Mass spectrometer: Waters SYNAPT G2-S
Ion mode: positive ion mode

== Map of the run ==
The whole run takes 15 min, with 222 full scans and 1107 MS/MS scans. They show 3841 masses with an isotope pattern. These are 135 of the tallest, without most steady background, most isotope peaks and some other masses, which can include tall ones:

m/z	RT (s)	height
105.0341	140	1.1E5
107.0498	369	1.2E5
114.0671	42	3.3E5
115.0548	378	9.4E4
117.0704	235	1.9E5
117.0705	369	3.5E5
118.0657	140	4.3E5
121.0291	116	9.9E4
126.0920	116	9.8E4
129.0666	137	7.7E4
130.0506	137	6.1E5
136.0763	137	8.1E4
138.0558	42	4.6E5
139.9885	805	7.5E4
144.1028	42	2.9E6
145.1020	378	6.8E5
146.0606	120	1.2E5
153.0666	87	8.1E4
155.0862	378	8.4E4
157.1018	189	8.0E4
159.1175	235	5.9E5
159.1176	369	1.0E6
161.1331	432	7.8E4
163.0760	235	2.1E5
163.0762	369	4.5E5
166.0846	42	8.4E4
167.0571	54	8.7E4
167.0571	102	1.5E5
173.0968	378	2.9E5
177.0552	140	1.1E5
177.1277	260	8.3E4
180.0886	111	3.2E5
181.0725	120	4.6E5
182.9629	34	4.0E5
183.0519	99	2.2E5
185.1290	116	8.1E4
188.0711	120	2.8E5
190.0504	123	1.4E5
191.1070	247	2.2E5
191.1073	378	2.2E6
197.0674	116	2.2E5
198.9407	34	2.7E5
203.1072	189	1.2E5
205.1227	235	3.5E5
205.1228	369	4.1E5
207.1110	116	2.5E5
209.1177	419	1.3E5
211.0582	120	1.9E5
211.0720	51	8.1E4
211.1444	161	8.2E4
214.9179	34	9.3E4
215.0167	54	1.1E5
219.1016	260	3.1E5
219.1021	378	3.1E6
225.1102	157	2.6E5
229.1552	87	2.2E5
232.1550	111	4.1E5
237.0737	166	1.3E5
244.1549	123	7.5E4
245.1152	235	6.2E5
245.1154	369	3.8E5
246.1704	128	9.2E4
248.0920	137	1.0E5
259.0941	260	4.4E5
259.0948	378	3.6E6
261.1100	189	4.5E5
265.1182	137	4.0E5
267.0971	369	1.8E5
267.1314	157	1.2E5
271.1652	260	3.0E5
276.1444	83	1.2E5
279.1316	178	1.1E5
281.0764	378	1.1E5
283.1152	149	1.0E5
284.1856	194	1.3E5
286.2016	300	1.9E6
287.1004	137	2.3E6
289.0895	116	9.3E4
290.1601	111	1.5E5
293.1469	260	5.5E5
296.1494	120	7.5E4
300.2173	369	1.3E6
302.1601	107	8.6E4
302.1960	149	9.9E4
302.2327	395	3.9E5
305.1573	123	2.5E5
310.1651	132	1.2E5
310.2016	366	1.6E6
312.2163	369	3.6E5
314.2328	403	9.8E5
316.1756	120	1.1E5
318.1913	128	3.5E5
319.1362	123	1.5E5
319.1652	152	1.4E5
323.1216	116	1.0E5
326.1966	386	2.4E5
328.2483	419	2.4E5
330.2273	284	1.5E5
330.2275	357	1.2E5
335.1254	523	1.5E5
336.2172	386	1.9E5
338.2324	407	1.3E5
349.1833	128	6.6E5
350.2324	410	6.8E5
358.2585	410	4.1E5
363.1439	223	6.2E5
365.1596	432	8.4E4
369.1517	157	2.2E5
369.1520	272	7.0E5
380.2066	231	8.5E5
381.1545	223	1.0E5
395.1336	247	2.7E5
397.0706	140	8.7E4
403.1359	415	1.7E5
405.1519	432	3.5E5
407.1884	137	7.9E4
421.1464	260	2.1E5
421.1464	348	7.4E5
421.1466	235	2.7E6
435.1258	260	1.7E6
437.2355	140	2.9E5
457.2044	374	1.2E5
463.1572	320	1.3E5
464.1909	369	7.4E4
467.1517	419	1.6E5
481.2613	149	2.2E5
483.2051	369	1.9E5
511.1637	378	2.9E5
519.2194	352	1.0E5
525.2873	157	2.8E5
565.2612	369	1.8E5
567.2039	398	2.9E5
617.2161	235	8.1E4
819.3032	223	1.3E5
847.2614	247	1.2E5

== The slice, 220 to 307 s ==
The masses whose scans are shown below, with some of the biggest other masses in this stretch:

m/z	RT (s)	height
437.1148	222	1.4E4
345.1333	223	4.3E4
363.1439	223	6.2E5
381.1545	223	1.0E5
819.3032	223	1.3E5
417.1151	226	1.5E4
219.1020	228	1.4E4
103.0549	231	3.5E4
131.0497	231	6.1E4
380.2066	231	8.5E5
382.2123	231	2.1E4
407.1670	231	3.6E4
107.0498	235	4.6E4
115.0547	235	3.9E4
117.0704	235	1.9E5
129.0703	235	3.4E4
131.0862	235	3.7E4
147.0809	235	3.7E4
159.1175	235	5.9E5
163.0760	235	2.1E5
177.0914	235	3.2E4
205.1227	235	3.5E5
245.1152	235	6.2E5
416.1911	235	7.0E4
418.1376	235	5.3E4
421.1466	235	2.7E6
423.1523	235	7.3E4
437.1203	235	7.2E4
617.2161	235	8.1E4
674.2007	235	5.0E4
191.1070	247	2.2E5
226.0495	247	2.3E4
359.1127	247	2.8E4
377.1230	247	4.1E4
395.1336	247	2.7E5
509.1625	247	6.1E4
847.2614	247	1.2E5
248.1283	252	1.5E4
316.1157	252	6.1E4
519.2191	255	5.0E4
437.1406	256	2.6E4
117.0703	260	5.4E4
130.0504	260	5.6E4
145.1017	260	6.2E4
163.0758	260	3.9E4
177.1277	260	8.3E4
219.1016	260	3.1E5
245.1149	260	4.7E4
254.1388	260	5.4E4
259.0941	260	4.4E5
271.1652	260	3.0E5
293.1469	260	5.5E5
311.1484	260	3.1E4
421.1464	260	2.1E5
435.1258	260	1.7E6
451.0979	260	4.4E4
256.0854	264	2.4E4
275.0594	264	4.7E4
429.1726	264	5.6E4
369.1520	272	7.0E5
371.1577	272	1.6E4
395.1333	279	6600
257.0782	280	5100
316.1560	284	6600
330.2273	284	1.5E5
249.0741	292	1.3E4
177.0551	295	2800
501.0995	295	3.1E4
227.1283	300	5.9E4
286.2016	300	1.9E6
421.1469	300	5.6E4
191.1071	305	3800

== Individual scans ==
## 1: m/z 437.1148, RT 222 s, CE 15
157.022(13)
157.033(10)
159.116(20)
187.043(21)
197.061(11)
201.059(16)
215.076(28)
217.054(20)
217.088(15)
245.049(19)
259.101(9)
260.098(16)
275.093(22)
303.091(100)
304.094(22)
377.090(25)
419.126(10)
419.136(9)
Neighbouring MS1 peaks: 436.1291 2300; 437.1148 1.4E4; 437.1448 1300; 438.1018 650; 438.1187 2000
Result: Unknown.

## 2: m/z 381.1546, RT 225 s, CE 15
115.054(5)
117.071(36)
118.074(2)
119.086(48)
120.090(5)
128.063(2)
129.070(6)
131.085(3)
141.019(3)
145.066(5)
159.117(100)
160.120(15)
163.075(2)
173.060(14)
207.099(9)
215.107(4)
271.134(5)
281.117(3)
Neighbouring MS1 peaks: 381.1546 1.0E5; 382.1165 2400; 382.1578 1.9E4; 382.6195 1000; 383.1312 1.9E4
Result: Likely formula C19H24O8 ([M+H]+, ion C19H25O8+).
Peak assignments:
  m/z 271.134 C17H19O3+
  m/z 173.060 C11H9O2+
  m/z 159.117 C12H15+
  m/z 145.066 C10H9O+
  m/z 129.070 C10H9+
  m/z 119.086 C9H11+
  m/z 117.071 C9H9+
  m/z 115.054 C9H7+

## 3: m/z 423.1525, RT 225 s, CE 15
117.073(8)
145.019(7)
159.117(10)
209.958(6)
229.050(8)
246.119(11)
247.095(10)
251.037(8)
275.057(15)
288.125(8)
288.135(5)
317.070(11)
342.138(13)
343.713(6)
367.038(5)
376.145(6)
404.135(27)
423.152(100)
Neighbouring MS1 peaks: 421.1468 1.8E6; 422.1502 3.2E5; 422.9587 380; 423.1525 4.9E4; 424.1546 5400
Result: Ion formula probably C19H26NaO9+. What was isolated is the M+2 isotope of that ion.

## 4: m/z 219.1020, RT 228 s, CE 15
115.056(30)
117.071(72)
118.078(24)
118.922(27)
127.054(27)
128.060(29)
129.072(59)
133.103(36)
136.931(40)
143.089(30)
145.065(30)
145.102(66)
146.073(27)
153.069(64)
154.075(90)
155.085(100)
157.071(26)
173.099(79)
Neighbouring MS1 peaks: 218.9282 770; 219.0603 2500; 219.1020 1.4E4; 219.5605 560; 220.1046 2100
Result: Composition C13H15O3+; not identified further.

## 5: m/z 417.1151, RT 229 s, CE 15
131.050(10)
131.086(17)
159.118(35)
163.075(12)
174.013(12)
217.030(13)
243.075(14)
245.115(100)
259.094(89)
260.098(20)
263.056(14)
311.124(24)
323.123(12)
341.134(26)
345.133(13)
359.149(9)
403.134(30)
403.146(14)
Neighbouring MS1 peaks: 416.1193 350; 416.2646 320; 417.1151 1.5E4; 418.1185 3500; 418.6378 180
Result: Small ions: 159.118 C12H15+, 131.086 C10H11+.

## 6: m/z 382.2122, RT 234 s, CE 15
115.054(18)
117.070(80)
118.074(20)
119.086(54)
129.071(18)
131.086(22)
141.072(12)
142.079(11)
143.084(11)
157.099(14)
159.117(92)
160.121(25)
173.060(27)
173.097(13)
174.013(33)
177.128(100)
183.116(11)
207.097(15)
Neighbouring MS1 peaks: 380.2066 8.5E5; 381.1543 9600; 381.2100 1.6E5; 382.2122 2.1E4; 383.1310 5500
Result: Small ions: 159.117 C12H15+, 131.086 C10H11+, 129.071 C10H9+, 119.086 C9H11+, 117.070 C9H9+, 115.054 C9H7+.

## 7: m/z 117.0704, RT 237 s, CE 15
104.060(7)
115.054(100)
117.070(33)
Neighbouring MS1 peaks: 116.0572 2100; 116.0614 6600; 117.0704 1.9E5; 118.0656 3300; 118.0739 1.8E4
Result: Ion formula probably C9H9+.

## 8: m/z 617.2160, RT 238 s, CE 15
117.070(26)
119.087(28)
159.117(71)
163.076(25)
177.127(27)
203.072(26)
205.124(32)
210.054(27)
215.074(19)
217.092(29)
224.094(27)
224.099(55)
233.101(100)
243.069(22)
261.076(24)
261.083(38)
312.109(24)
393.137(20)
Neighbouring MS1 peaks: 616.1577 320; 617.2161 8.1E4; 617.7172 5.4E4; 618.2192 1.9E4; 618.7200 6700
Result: Small ions: 117.070 C9H9+. Ranked ion formulas (unconfirmed): C24H38N2NaO15+ 0.10.

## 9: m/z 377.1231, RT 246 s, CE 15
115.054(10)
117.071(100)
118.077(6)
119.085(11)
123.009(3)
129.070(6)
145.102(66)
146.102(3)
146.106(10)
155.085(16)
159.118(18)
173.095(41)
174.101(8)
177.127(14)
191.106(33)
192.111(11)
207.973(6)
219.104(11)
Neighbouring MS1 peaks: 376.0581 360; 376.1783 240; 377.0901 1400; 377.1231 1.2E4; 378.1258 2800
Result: Ion formula probably C19H21O8+. Another ion of the same compound would help confirm this.
Peak assignments:
  m/z 219.104 C13H15O3+
  m/z 191.106 C12H15O2+
  m/z 177.127 C12H17O+
  m/z 173.095 C12H13O+
  m/z 159.118 C12H15+
  m/z 155.085 C12H11+
  m/z 145.102 C11H13+
  m/z 129.070 C10H9+
  m/z 119.085 C9H11+
  m/z 117.071 C9H9+
  m/z 115.054 C9H7+

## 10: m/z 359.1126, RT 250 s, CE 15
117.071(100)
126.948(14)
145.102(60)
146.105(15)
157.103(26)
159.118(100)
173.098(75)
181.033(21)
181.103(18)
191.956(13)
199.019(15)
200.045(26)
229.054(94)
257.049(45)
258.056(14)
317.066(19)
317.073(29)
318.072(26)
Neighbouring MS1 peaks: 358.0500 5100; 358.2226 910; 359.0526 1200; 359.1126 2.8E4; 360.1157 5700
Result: Ion formula probably C19H19O7+. Some main peaks are unassigned, so the spectrum may be mixed.

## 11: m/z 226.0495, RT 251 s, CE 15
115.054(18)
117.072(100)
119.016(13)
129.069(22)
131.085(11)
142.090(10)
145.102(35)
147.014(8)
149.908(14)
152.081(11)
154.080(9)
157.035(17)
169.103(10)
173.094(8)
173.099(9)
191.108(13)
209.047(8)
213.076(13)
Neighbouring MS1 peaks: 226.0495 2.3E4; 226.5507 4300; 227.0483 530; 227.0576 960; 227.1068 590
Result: Reads as multiply charged ion. Another ion of the same compound would help confirm this.

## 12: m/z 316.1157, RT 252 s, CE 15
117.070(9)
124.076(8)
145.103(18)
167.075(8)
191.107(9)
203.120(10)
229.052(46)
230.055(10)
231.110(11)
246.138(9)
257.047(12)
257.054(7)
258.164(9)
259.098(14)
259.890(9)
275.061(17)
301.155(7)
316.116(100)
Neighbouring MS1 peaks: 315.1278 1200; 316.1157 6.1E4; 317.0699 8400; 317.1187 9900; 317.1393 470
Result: Small ions: 145.103 C11H13+, 117.070 C9H9+.

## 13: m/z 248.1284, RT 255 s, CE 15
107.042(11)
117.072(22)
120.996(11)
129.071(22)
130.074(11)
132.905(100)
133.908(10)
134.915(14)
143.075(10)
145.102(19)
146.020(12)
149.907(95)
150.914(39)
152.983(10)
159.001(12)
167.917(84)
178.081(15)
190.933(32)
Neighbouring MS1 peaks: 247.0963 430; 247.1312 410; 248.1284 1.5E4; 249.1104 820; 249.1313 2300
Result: Small ions: 145.102 C11H13+, 129.071 C10H9+.

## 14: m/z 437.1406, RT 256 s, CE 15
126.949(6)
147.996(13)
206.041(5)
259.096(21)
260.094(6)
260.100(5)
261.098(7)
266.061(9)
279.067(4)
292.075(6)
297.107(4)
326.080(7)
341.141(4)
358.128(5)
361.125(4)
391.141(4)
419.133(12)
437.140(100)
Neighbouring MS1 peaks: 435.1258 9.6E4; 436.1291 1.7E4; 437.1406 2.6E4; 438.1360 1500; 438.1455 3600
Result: Mass differences fit H2O to 419.133.

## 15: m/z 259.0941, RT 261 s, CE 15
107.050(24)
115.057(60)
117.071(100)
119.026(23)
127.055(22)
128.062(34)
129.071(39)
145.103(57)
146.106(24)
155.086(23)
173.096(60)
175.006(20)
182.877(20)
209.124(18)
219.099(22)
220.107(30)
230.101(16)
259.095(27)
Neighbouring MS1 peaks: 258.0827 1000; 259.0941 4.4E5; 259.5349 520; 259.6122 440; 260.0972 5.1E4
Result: Composition C13H16NaO4+; not identified further. Another ion of the same compound would help confirm this.

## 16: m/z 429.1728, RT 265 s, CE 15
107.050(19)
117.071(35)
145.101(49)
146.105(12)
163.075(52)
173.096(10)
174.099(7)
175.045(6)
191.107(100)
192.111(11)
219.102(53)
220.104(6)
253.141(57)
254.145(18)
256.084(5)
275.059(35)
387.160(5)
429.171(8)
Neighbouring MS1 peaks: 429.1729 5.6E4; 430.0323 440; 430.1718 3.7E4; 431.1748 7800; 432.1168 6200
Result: Composition C18H30NaO10+; not identified further. A better scan would help confirm this.
Peak assignments:
  m/z 429.171 precursor
  m/z 387.160 C16H28NaO9+
  m/z 253.141 C12H22NaO4+
  m/z 219.102 C13H15O3+
  m/z 191.107 C12H15O2+
  m/z 173.096 C12H13O+
  m/z 163.075 C10H11O2+
  m/z 145.101 C11H13+
  m/z 117.071 C9H9+
  m/z 107.050 C7H7O+

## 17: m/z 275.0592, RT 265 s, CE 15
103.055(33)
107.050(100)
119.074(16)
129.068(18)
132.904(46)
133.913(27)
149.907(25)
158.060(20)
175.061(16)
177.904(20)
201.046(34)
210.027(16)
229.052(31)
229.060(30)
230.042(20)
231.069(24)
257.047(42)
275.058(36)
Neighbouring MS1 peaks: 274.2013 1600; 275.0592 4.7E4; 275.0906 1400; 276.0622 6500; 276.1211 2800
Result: Mass differences fit CO2 to 231.069, CH2O2 to 229.052. Small ions: 103.055 C8H7+.

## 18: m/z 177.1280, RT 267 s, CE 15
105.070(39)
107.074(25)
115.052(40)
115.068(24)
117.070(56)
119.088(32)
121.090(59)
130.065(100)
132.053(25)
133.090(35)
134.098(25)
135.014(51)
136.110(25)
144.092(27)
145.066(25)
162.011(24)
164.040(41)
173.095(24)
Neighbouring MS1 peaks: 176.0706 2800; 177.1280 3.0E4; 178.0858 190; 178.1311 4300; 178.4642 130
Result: Ion formula probably C12H17O+. Some main peaks are unassigned, so the spectrum may be mixed.

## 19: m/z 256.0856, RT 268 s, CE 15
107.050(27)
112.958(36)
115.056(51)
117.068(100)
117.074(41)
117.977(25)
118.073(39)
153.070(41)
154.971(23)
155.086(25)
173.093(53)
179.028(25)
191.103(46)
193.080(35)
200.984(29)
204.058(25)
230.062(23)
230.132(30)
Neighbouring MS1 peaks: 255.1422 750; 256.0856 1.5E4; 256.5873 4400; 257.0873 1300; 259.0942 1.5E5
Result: Small ions: 107.050 C7H7O+.

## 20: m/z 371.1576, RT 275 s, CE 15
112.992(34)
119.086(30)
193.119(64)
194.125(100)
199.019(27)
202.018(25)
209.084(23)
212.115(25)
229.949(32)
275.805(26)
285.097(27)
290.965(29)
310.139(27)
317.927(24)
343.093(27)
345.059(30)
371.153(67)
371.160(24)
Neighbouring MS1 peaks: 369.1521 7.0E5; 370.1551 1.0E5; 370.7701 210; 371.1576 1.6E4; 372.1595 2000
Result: Small ions: 119.086 C9H11+.

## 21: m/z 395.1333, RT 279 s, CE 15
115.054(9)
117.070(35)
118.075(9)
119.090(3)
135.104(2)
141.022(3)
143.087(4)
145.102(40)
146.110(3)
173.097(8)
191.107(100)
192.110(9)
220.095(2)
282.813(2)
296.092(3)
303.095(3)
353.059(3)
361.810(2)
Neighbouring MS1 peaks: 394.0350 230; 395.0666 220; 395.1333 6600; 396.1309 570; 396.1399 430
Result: Ion formula probably C19H23O9+.
Peak assignments:
  m/z 191.107 C12H15O2+
  m/z 173.097 C12H13O+
  m/z 145.102 C11H13+
  m/z 117.070 C9H9+
  m/z 115.054 C9H7+

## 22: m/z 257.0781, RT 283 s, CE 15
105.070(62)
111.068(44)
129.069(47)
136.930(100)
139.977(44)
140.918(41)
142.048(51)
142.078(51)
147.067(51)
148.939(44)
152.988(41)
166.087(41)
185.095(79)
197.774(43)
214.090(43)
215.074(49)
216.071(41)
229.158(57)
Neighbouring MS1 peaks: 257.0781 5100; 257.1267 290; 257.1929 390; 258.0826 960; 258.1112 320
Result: Small ions: 105.070 C8H9+.

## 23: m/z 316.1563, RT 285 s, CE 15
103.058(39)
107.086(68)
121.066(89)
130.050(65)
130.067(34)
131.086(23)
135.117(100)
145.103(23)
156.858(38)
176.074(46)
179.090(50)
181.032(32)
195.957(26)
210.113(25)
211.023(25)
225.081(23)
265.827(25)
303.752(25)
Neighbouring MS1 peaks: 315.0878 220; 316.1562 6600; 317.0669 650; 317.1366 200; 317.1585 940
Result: Ion formula probably C18H22NO4+. A better scan would help confirm this. Some main peaks are unassigned, so the spectrum may be mixed.

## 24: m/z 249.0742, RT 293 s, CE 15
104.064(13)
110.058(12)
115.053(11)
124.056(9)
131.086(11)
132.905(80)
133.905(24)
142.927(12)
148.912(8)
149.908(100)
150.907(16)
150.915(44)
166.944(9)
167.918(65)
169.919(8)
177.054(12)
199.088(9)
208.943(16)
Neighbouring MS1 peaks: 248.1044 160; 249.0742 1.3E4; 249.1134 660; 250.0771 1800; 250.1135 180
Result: Small ions: 131.086 C10H11+.

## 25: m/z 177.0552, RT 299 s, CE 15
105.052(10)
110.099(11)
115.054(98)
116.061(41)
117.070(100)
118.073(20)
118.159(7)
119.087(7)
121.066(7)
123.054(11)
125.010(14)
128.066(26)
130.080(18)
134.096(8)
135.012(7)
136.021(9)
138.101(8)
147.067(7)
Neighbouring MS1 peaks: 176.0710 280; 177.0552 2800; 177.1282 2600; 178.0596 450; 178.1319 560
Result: Ion formula probably C10H9O3+. The spectrum may be mixed.
Peak assignments:
  m/z 121.066 C8H9O+
  m/z 115.054 C9H7+

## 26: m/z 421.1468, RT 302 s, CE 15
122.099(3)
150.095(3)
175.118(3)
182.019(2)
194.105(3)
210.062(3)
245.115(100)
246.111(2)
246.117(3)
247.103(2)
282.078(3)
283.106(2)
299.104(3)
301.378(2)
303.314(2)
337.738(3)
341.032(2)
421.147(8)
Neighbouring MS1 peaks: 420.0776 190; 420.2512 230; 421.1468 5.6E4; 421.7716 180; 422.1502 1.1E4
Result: Composition C19H26NaO9+; not identified further. A better scan would help confirm this.
Peak assignments:
  m/z 421.147 precursor
  m/z 245.115 C13H18NaO3+

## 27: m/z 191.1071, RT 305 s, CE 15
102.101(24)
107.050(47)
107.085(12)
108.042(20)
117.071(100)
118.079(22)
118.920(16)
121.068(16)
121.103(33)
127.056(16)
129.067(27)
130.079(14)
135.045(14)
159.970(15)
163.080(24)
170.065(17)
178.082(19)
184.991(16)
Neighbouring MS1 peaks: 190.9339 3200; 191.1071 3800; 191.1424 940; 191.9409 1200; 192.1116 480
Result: Ranked ion formulas (unconfirmed): C12H15O2+ 0.87. If C12H15O2+: fragment formulas: 135.045 C8H7O2+, 121.103 C9H13+, 117.071 C9H9+, 107.085 C8H11+, 107.050 C7H7O+. The spectrum may be mixed.

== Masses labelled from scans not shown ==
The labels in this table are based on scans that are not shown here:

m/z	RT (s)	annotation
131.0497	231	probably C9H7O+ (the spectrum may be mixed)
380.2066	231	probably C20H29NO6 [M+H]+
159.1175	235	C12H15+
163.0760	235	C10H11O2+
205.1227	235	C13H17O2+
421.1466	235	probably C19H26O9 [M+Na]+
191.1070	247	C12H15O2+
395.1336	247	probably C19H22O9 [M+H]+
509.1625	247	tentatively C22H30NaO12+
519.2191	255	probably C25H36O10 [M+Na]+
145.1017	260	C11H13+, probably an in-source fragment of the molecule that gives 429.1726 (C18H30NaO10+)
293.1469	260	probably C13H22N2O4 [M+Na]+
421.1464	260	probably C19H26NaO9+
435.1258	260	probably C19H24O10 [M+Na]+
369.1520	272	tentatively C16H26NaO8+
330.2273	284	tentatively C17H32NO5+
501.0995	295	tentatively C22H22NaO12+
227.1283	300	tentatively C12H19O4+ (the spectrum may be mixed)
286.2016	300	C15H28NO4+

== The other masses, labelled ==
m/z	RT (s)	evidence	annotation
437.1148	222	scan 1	not assigned
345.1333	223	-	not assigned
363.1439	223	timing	probably [M+H-H2O]+ of the molecule that gives 381.1545 (C19H24O8)
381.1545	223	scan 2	probably C19H24O8 [M+H]+
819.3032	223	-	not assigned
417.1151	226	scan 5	not assigned
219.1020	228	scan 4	probably C13H15O3+
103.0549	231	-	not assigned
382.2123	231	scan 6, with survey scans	probably an isotope peak of 380.2066
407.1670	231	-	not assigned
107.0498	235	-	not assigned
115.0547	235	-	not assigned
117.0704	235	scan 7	tentatively C9H9+
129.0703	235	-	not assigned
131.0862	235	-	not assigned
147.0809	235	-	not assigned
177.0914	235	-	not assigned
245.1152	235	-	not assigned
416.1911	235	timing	probably [M+NH4]+ of the molecule that gives 421.1466 (C19H26O9)
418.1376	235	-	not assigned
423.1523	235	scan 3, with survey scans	probably an isotope peak of 421.1466
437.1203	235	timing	probably [M+K]+ of the molecule that gives 421.1466 (C19H26O9)
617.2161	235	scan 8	not assigned
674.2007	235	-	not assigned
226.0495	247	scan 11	probably a multiply charged ion
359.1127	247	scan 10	tentatively C19H19O7+ (the spectrum may be mixed)
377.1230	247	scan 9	tentatively C19H21O8+
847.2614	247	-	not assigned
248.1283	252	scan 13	not assigned
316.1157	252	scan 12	not assigned
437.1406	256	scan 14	not assigned
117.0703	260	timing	probably an in-source fragment of the molecule that gives 259.0941 (C13H16O4)
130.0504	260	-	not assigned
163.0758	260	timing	probably an in-source fragment of the molecule that gives 429.1726 (C18H30NaO10+)
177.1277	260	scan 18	tentatively C12H17O+ (the spectrum may be mixed)
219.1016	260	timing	probably [M+H-H2O]+ of the molecule that gives 259.0941 (C13H16O4)
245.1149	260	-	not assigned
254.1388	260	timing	probably [M+NH4]+ of the molecule that gives 259.0941 (C13H16O4)
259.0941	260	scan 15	probably C13H16NaO4+, which with 254.1388, 219.1016 and 117.0703 fits [M+Na]+ of C13H16O4
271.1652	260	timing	probably [M+H]+ of the molecule that gives 293.1469 (C13H22N2O4)
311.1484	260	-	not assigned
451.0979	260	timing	probably [M+K]+ of the molecule that gives 435.1258 (C19H24O10)
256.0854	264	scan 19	not assigned
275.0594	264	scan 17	not assigned
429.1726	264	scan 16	probably C18H30NaO10+
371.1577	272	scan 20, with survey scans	probably an isotope peak of 369.1520
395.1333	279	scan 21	tentatively C19H23O9+
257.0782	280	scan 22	not assigned
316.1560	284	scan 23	tentatively C18H22NO4+ (the spectrum may be mixed)
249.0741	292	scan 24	not assigned
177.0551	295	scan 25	tentatively C10H9O3+ (the spectrum may be mixed)
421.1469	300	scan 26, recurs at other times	probably C19H26NaO9+ (perhaps background, or a peak's tail)
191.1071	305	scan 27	not assigned

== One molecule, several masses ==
- At 223 s, 2 masses probably come from one molecule, C19H24O8: 381.1545 [M+H]+ and 363.1439 [M+H-H2O]+.
- At 235 s, 3 masses probably come from one molecule, C19H26O9: 421.1466 [M+Na]+, 416.1911 [M+NH4]+ and 437.1203 [M+K]+.
- At 260 s, 2 masses probably come from one molecule, C19H24O10: 435.1258 [M+Na]+ and 451.0979 [M+K]+.
- At 260 s, 2 masses probably come from one molecule, C13H22N2O4: 293.1469 [M+Na]+ and 271.1652 [M+H]+.
- At 260 s, 4 masses probably come from one molecule, C13H16O4: 259.0941 [M+Na]+, 254.1388 [M+NH4]+, 219.1016 [M+H-H2O]+ and 117.0703 fragment.